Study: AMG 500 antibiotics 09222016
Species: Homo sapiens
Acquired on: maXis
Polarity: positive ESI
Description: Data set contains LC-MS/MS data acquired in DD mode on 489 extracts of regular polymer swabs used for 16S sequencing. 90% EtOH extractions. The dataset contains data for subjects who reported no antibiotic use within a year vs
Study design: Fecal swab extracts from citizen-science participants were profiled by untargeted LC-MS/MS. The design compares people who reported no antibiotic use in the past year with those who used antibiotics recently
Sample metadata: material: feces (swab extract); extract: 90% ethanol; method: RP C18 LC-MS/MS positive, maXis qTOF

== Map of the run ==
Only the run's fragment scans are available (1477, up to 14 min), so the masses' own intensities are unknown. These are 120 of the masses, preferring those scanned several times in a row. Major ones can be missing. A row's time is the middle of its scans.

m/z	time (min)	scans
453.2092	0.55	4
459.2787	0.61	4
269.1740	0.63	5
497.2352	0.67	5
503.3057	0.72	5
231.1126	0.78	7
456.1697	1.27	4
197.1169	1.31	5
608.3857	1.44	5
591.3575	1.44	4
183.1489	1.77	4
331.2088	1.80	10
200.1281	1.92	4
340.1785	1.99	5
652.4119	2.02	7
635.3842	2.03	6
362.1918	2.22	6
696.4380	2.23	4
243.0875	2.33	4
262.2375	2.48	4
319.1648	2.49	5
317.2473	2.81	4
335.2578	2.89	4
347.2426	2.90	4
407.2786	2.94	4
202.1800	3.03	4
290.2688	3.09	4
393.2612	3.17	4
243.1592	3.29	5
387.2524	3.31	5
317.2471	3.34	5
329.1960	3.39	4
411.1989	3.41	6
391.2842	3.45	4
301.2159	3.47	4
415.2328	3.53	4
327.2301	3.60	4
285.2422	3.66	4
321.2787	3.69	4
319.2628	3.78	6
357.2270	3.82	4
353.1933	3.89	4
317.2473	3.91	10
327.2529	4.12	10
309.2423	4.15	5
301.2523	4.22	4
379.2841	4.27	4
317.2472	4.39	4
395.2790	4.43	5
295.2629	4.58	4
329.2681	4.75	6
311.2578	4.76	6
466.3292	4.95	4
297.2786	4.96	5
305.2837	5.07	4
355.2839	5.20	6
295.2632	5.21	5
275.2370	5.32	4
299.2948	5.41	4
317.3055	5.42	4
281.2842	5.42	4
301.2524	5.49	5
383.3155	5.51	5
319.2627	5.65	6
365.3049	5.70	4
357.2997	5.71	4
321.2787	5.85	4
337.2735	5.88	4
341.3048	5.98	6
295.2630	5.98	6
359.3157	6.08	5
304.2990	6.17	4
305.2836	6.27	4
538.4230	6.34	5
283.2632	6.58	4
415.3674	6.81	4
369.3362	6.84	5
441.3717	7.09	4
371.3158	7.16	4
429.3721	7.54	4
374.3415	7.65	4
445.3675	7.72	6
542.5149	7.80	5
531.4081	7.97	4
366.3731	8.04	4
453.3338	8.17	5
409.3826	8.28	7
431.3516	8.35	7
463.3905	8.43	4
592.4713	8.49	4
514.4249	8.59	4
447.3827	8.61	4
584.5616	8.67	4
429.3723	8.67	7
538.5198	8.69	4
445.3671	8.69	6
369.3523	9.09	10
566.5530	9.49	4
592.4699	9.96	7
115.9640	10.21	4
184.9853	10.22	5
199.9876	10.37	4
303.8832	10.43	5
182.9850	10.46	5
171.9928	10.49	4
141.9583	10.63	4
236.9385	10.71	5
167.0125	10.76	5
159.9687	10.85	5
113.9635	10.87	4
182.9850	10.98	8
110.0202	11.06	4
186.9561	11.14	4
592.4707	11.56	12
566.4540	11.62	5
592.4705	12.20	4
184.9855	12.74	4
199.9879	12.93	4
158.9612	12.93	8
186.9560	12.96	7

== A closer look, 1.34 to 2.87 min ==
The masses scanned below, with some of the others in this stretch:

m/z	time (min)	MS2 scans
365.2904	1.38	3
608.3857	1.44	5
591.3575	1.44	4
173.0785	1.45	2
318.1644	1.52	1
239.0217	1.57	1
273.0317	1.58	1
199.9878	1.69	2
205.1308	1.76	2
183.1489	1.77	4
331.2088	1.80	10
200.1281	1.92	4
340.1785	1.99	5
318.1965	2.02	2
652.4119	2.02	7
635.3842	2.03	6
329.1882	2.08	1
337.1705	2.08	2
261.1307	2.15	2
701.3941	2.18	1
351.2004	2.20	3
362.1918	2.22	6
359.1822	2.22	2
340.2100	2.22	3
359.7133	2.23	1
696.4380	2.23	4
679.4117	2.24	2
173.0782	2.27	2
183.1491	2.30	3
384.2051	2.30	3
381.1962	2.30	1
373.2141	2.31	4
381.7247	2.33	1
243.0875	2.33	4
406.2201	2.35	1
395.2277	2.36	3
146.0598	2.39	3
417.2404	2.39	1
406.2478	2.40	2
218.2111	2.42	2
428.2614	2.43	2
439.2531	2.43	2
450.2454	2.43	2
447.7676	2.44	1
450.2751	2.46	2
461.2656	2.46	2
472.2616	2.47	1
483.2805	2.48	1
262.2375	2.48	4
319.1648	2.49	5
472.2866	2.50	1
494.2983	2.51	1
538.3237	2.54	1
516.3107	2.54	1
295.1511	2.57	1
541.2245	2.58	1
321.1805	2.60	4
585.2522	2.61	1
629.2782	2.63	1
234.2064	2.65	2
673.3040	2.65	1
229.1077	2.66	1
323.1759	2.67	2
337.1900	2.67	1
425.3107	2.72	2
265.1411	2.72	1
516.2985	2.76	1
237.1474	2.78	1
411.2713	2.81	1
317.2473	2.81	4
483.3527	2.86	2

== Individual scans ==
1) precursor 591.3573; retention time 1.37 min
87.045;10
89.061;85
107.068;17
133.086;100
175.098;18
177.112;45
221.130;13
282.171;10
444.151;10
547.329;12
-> Likely HO-PEG13-OH, OCCOCCOCCOCCOCCOCCOCCOCCOCCOCCOCCOCCOCCO (C26H54O14, [M+H]+). Likely class: Organooxygen compounds.
Peaks: 87.045: C4H7O2+ | 133.086: C6H13O3+ from *CCOCCOCCO | 177.112: C8H17O4+ from *CCOCCOCCOCCO | 547.329: C24H51O13+ loss of C2H4O
Chance of each structure for C26H54O14 [M+H]+: HO-PEG13-OH, OCCOCCOCCOCCOCCOCCOCCOCCOCCOCCOCCOCCOCCO, p=83% | none of these, p=17%

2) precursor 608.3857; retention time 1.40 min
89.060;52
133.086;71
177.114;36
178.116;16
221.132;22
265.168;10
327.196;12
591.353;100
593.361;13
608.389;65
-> Elutes with scan 1, and the two masses fit one molecule, C26H54O14, as [M+H]+ there and [M+NH4]+ here. From this scan alone: Fragments with one fitting formula: 133.086 C6H13O3+, 89.060 C4H9O2+. Possible markers: 133.086 (polyethylene glycol unit), 89.060 (polyethylene glycol unit).

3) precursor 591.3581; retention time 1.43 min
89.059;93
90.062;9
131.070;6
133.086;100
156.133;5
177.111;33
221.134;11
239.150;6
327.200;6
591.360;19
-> Best structure, with high confidence: HO-PEG13-OH, OCCOCCOCCOCCOCCOCCOCCOCCOCCOCCOCCOCCOCCO (C26H54O14, [M+H]+). Likely class: Organooxygen compounds.
Peaks: 89.059: C4H9O2+ from *CCOCCO | 131.070: C6H11O3+ | 133.086: C6H13O3+ from *CCOCCOCCO | 239.150: C10H23O6+ from *OCCOCCOCCOCCOCCO | 327.200: C14H31O8+ from *OCCOCCOCCOCCOCCOCCOCCO | 591.360: precursor
Chance of each structure for C26H54O14 [M+H]+: HO-PEG13-OH, OCCOCCOCCOCCOCCOCCOCCOCCOCCOCCOCCOCCOCCO, p=91% | none of these, p=9%

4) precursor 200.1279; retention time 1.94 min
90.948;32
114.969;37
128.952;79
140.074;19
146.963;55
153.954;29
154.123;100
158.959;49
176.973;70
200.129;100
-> The ion is C10H18NO3+. Some main peaks are unassigned, so the spectrum may be mixed.

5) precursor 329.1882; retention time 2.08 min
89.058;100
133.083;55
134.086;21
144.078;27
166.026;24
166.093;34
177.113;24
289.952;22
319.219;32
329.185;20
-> No confident match or formula.

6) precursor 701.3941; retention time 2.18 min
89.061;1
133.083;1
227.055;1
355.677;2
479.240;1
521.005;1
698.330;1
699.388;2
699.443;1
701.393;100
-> The ion is C30H62NaO16+. This ion alone may not settle the call.

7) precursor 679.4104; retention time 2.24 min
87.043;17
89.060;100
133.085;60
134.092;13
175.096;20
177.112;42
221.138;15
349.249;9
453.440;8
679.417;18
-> Likely HO-PEG15-OH, OCCOCCOCCOCCOCCOCCOCCOCCOCCOCCOCCOCCOCCOCCOCCO (C30H62O16, [M+H]+). Likely class: Organooxygen compounds.
Peaks: 87.043: C4H7O2+ | 89.060: C4H9O2+ from *CCOCCO | 133.085: C6H13O3+ from *CCOCCOCCO | 175.096: C8H15O4+ | 177.112: C8H17O4+ from *CCOCCOCCOCCO | 221.138: C10H21O5+ from *CCOCCOCCOCCOCCO | 679.417: precursor
Chance of each structure for C30H62O16 [M+H]+: HO-PEG15-OH, OCCOCCOCCOCCOCCOCCOCCOCCOCCOCCOCCOCCOCCOCCOCCO, p=83% | none of these, p=17%

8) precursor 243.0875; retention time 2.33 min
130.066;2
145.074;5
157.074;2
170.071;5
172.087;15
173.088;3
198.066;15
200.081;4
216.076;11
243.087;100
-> [M+H]+ of C12H10N4O2. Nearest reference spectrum lumichrome, c12nc3cc(C)c(C)cc3nc1c(=O)[nH]c(=O)[nH]2; the fit is partial, so an isomer is as likely.
Peaks: 170.071: C10H8N3+ loss of C2H3NO2 | 172.087: C10H10N3+ loss of C2HNO2 | 198.066: C11H8N3O+ loss of CH3NO | 200.081: C11H10N3O+ loss of HNCO | 216.076: C11H10N3O2+ loss of HCN | 243.087: precursor

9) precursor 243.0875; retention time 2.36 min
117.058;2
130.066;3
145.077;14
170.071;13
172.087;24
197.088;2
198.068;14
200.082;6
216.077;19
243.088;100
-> Level 2: lumichrome | C12H10N4O2 | [M+H]+ | Cc1cc2nc3[nH]c(=O)[nH]c(=O)c3nc2cc1C. (Pteridines and derivatives).
Peaks: 145.077: C9H9N2+ loss of C3H2N2O2 | 170.071: C10H8N3+ loss of C2H3NO2 | 172.087: C10H10N3+ loss of C2HNO2 | 200.082: C11H10N3O+ loss of HNCO | 216.077: C11H10N3O2+ loss of HCN | 243.088: precursor

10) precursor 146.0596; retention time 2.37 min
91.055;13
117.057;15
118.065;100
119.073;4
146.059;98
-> The ion is C9H8NO+.
Peaks: 91.055: C7H7+ loss of C2HNO | 117.057: C8H7N+• | 118.065: C8H8N+ loss of CO | 146.059: precursor

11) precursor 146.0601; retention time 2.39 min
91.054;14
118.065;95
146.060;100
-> The ion is C9H8NO+.
Peaks: 91.054: C7H7+ loss of C2HNO | 118.065: C8H8N+ loss of CO | 146.060: precursor

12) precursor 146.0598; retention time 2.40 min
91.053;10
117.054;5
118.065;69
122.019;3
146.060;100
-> The ion is C9H8NO+.
Peaks: 91.053: C7H7+ loss of C2HNO | 118.065: C8H8N+ loss of CO | 146.060: precursor

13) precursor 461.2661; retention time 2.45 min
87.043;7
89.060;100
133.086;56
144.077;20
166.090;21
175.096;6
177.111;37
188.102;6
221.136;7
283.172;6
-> Fragments with one fitting formula: 89.060 C4H9O2+, 87.043 C4H7O2+. Possible markers: 89.060 (polyethylene glycol unit).

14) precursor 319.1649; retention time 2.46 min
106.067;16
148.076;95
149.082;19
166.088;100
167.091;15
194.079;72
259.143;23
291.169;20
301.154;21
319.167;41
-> The ion is C17H23N2O4+. A better scan would help confirm this.

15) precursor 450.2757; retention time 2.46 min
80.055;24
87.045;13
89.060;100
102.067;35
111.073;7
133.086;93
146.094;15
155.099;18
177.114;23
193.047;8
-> Fragments with one fitting formula: 133.086 C6H13O3+, 89.060 C4H9O2+, 87.045 C4H7O2+. Possible markers: 133.086 (polyethylene glycol unit), 89.060 (polyethylene glycol unit).

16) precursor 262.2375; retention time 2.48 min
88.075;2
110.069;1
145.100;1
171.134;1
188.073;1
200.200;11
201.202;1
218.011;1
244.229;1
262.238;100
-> Ion C14H32NO3+, likely [M+H]+ of C14H31NO3; structure open.
Peaks: 88.075: C4H10NO+ loss of C10H22O2 | 200.200: C12H26NO+ loss of C2H6O2 | 262.238: precursor

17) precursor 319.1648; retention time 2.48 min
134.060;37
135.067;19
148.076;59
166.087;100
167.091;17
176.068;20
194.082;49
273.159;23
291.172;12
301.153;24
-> The ion is C17H23N2O4+. A better scan would help confirm this.

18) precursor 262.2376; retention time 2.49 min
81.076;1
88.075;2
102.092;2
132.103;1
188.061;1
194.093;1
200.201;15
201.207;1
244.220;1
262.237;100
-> Tentatively 2-[2-(2-hydroxyethoxy)ethyl-octylamino]ethanol, CCCCCCCCN(CCO)CCOCCO (C14H31NO3, [M+H]+). Likely class: Organonitrogen compounds.
Peaks: 88.075: C4H10NO+ loss of C10H22O2 | 102.092: C5H12NO+ loss of C9H20O2 | 200.201: C12H26NO+ loss of C2H6O2 | 262.237: precursor
Chance of each structure for C14H31NO3 [M+H]+: 2-[2-(2-hydroxyethoxy)ethyl-octylamino]ethanol, CCCCCCCCN(CCO)CCOCCO, p=58% | none of these, p=42%

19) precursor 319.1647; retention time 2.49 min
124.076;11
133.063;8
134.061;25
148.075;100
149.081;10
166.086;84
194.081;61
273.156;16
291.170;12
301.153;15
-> The ion is C17H23N2O4+.
Peaks: 124.076: C7H10NO+ loss of C10H13NO3 | 134.061: C8H8NO+ loss of C9H15NO3 | 148.075: C9H10NO+ loss of C8H13NO3 | 149.081: C6H13O4+ loss of C11H10N2 | 166.086: C9H12NO2+ loss of C8H11NO2 | 194.081: C10H12NO3+ loss of C7H11NO | 291.170: C16H23N2O3+ loss of CO | 301.153: C17H21N2O3+ loss of H2O

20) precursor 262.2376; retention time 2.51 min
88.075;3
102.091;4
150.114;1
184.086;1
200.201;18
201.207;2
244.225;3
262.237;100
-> Tentatively 2-[2-(2-hydroxyethoxy)ethyl-octylamino]ethanol, CCCCCCCCN(CCO)CCOCCO (C14H31NO3, [M+H]+).
Peaks: 88.075: C4H10NO+ loss of C10H22O2 | 102.091: C5H12NO+ loss of C9H20O2 | 200.201: C12H26NO+ loss of C2H6O2 | 244.225: C14H30NO2+ loss of H2O | 262.237: precursor
Chance of each structure for C14H31NO3 [M+H]+: 2-[2-(2-hydroxyethoxy)ethyl-octylamino]ethanol, CCCCCCCCN(CCO)CCOCCO, p=57% | none of these, p=43%

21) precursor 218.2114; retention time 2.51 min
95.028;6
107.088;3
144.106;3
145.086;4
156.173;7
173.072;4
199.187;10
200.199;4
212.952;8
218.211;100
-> Best ion formula, uncertain: C12H28NO2+. A better scan would help confirm this.

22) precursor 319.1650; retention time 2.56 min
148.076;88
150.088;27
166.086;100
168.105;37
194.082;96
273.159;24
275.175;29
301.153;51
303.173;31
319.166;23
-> Ion C17H23N2O4+, likely [M+H]+ of C17H22N2O4; structure open.
Peaks: 148.076: C9H10NO+ loss of C8H13NO3 | 166.086: C9H12NO2+ loss of C8H11NO2 | 194.082: C10H12NO3+ loss of C7H11NO | 273.159: C16H21N2O2+ loss of CH2O2 | 275.175: C16H23N2O2+ loss of CO2 | 301.153: C17H21N2O3+ loss of H2O | 319.166: precursor

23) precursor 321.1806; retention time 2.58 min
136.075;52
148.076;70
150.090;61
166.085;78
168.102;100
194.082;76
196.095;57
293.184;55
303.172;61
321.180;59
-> Ion C17H25N2O4+, likely [M+H]+ of C17H24N2O4; structure open.
Peaks: 136.075: C8H10NO+ loss of C9H15NO3 | 148.076: C9H10NO+ loss of C8H15NO3 | 150.090: C9H12NO+ loss of C8H13NO3 | 166.085: C9H12NO2+ loss of C8H13NO2 | 168.102: C9H14NO2+ loss of C8H11NO2 | 196.095: C10H14NO3+ loss of C7H11NO | 321.180: precursor

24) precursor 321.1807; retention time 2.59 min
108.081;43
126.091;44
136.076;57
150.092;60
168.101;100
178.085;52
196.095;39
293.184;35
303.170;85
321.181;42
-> Ion C17H25N2O4+, likely [M+H]+ of C17H24N2O4; structure open.
Peaks: 108.081: C7H10N+ | 126.091: C7H12NO+ loss of C10H13NO3 | 136.076: C8H10NO+ loss of C9H15NO3 | 150.092: C9H12NO+ loss of C8H13NO3 | 168.101: C9H14NO2+ loss of C8H11NO2 | 178.085: C10H12NO2+ loss of C7H13NO2 | 293.184: C16H25N2O3+ loss of CO | 303.170: C17H23N2O3+ loss of H2O | 321.181: precursor

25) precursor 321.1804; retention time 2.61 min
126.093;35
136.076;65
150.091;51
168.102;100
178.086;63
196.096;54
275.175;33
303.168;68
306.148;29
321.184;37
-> Ion C17H25N2O4+, likely [M+H]+ of C17H24N2O4; structure open.
Peaks: 136.076: C8H10NO+ loss of C9H15NO3 | 150.091: C9H12NO+ loss of C8H13NO3 | 168.102: C9H14NO2+ loss of C8H11NO2 | 178.086: C10H12NO2+ loss of C7H13NO2 | 196.096: C10H14NO3+ loss of C7H11NO | 275.175: C16H23N2O2+ loss of CH2O2 | 303.168: C17H23N2O3+ loss of H2O | 321.184: precursor

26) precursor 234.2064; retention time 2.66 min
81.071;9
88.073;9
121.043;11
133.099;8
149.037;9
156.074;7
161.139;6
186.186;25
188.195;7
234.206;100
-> The ion is C12H28NO3+. A better scan would help confirm this.

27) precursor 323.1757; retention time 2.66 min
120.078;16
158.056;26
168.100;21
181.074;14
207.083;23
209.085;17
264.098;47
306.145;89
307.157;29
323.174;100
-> Unknown.

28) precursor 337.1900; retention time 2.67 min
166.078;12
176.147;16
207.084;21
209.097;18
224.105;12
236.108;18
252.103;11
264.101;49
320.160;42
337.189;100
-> Best ion formula, uncertain: C21H25N2O2+.

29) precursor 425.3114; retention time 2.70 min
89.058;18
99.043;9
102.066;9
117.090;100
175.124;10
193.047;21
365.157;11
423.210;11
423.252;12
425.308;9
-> Tentatively PPG (7), CC(O)COC(C)COC(C)COC(C)COC(C)COC(C)COC(C)CO (C21H44O8, [M+H]+).
Peaks: 99.043: C5H7O2+ | 117.090: C6H13O2+ | 425.308: precursor
Chance of each structure for C21H44O8 [M+H]+: PPG (7), CC(O)COC(C)COC(C)COC(C)COC(C)COC(C)COC(C)CO, p=60% | CC(O)COCC(C)OCC(C)OCC(C)OCC(C)OCC(C)OCC(C)O, p=5% | none of these, p=35%

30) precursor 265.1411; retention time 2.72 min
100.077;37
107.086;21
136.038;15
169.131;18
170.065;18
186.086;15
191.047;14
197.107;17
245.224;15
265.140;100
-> Best ion formula, uncertain: C13H22NaO4+. This ion alone may not settle the call.

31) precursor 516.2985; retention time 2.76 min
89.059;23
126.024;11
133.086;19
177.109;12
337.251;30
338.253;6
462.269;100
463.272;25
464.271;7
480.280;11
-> The ion is C26H46NO7S+.

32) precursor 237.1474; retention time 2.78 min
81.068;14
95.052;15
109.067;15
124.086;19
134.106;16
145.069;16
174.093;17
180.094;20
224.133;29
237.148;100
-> Best ion formula, uncertain: C14H21O3+. The call may need more than this one scan. Some main peaks are unassigned, so the spectrum may be mixed.

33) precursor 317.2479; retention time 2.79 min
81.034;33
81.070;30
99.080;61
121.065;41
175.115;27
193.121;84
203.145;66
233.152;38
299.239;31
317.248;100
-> Best ion formula, uncertain: C21H33O2+.

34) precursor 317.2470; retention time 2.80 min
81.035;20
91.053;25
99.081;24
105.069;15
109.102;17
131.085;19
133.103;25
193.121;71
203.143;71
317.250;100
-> Fragments with one fitting formula: 131.085 C10H11+, 109.102 C8H13+, 105.069 C8H9+, 99.081 C6H11O+, 91.053 C7H7+. Possible markers: 91.053 (benzyl or tropylium).

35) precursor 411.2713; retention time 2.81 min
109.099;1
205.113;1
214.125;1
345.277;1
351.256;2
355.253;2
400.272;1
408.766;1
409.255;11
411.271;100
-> Unknown.

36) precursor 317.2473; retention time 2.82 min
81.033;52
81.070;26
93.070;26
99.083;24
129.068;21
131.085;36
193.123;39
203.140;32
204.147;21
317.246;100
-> The ion is C21H33O2+.

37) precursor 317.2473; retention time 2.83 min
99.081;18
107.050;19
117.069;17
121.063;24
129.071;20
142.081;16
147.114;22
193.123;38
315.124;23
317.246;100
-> The ion is C21H33O2+.

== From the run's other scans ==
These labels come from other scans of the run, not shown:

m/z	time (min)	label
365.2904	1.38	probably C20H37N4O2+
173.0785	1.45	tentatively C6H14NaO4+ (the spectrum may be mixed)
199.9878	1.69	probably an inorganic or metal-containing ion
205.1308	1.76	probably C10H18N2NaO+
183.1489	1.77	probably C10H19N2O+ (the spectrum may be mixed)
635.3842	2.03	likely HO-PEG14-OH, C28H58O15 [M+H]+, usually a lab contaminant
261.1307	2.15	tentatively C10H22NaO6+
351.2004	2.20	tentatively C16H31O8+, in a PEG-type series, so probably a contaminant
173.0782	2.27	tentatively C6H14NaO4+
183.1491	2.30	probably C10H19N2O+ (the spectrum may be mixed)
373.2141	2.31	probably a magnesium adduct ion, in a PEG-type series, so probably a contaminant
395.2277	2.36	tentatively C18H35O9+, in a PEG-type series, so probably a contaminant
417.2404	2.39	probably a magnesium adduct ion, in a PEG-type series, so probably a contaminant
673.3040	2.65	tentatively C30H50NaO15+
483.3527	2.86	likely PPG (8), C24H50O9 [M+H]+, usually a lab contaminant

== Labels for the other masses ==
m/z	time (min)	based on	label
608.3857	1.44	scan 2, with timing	probably [M+NH4]+ of the molecule that gives 591.3575 (likely HO-PEG13-OH), usually a lab contaminant
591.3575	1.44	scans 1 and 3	likely HO-PEG13-OH, C26H54O14 [M+H]+, usually a lab contaminant
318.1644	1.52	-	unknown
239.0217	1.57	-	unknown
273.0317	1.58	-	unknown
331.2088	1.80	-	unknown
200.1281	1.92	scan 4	probably C10H18NO3+ (the spectrum may be mixed)
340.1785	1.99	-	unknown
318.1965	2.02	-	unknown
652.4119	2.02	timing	probably [M+NH4]+ of the molecule that gives 635.3842 (likely HO-PEG14-OH), usually a lab contaminant
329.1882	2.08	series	probably a PEG-type polymer or detergent, one of a series with steps of C2H4O
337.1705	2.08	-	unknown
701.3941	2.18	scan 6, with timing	probably [M+Na]+ of the molecule that gives 679.4117 (likely HO-PEG15-OH), usually a lab contaminant
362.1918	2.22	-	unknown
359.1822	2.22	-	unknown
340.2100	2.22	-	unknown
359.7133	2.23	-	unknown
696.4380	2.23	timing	probably [M+NH4]+ of the molecule that gives 679.4117 (likely HO-PEG15-OH), usually a lab contaminant
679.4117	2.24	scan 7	likely HO-PEG15-OH, C30H62O16 [M+H]+, usually a lab contaminant
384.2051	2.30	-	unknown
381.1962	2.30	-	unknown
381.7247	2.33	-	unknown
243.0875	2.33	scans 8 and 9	putatively lumichrome, C12H10N4O2 [M+H]+
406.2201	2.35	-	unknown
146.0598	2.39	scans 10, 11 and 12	C9H8NO+
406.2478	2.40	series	probably a PEG-type polymer or detergent, one of a series with steps of C2H4O
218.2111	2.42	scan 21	tentatively C12H28NO2+
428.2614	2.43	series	probably a PEG-type polymer or detergent, one of a series with steps of C2H4O
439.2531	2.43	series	probably a PEG-type polymer or detergent, one of a series with steps of C2H4O
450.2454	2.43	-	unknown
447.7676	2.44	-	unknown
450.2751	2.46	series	probably a PEG-type polymer or detergent, one of a series with steps of C2H4O
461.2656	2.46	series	probably a PEG-type polymer or detergent, one of a series with steps of C2H4O
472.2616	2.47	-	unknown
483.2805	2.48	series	probably a PEG-type polymer or detergent, one of a series with steps of C2H4O
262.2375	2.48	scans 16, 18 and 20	tentatively 2-[2-(2-hydroxyethoxy)ethyl-octylamino]ethanol, C14H31NO3 [M+H]+, usually a lab contaminant
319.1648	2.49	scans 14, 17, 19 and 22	probably C17H22N2O4 [M+H]+
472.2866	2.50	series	probably a PEG-type polymer or detergent, one of a series with steps of C2H4O
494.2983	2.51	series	probably a PEG-type polymer or detergent, one of a series with steps of C2H4O
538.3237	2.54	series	probably a PEG-type polymer or detergent, one of a series with steps of C2H4O
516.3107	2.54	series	probably a PEG-type polymer or detergent, one of a series with steps of C2H4O
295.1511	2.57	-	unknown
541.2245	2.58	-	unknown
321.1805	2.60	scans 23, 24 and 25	probably C17H24N2O4 [M+H]+
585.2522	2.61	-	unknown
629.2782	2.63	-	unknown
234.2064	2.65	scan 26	probably C12H28NO3+
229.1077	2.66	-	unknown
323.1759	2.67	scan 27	unknown
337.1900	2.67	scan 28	tentatively C21H25N2O2+
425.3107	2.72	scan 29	tentatively PPG (7), C21H44O8 [M+H]+, usually a lab contaminant
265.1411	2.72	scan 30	tentatively C13H22NaO4+
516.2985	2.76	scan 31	probably C26H46NO7S+
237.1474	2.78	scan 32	tentatively C14H21O3+ (the spectrum may be mixed)
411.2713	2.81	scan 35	unknown
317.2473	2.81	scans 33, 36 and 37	tentatively C21H33O2+

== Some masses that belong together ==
- At 1.44 min, 2 masses probably come from one molecule, likely HO-PEG13-OH (C26H54O14), usually a lab contaminant: 591.3575 [M+H]+ and 608.3857 [M+NH4]+.
- At 2.03 min, 2 masses probably come from one molecule, likely HO-PEG14-OH (C28H58O15), usually a lab contaminant: 635.3842 [M+H]+ and 652.4119 [M+NH4]+.
- At 2.24 min, 3 masses probably come from one molecule, likely HO-PEG15-OH (C30H62O16), usually a lab contaminant: 679.4117 [M+H]+, 701.3941 [M+Na]+ and 696.4380 [M+NH4]+.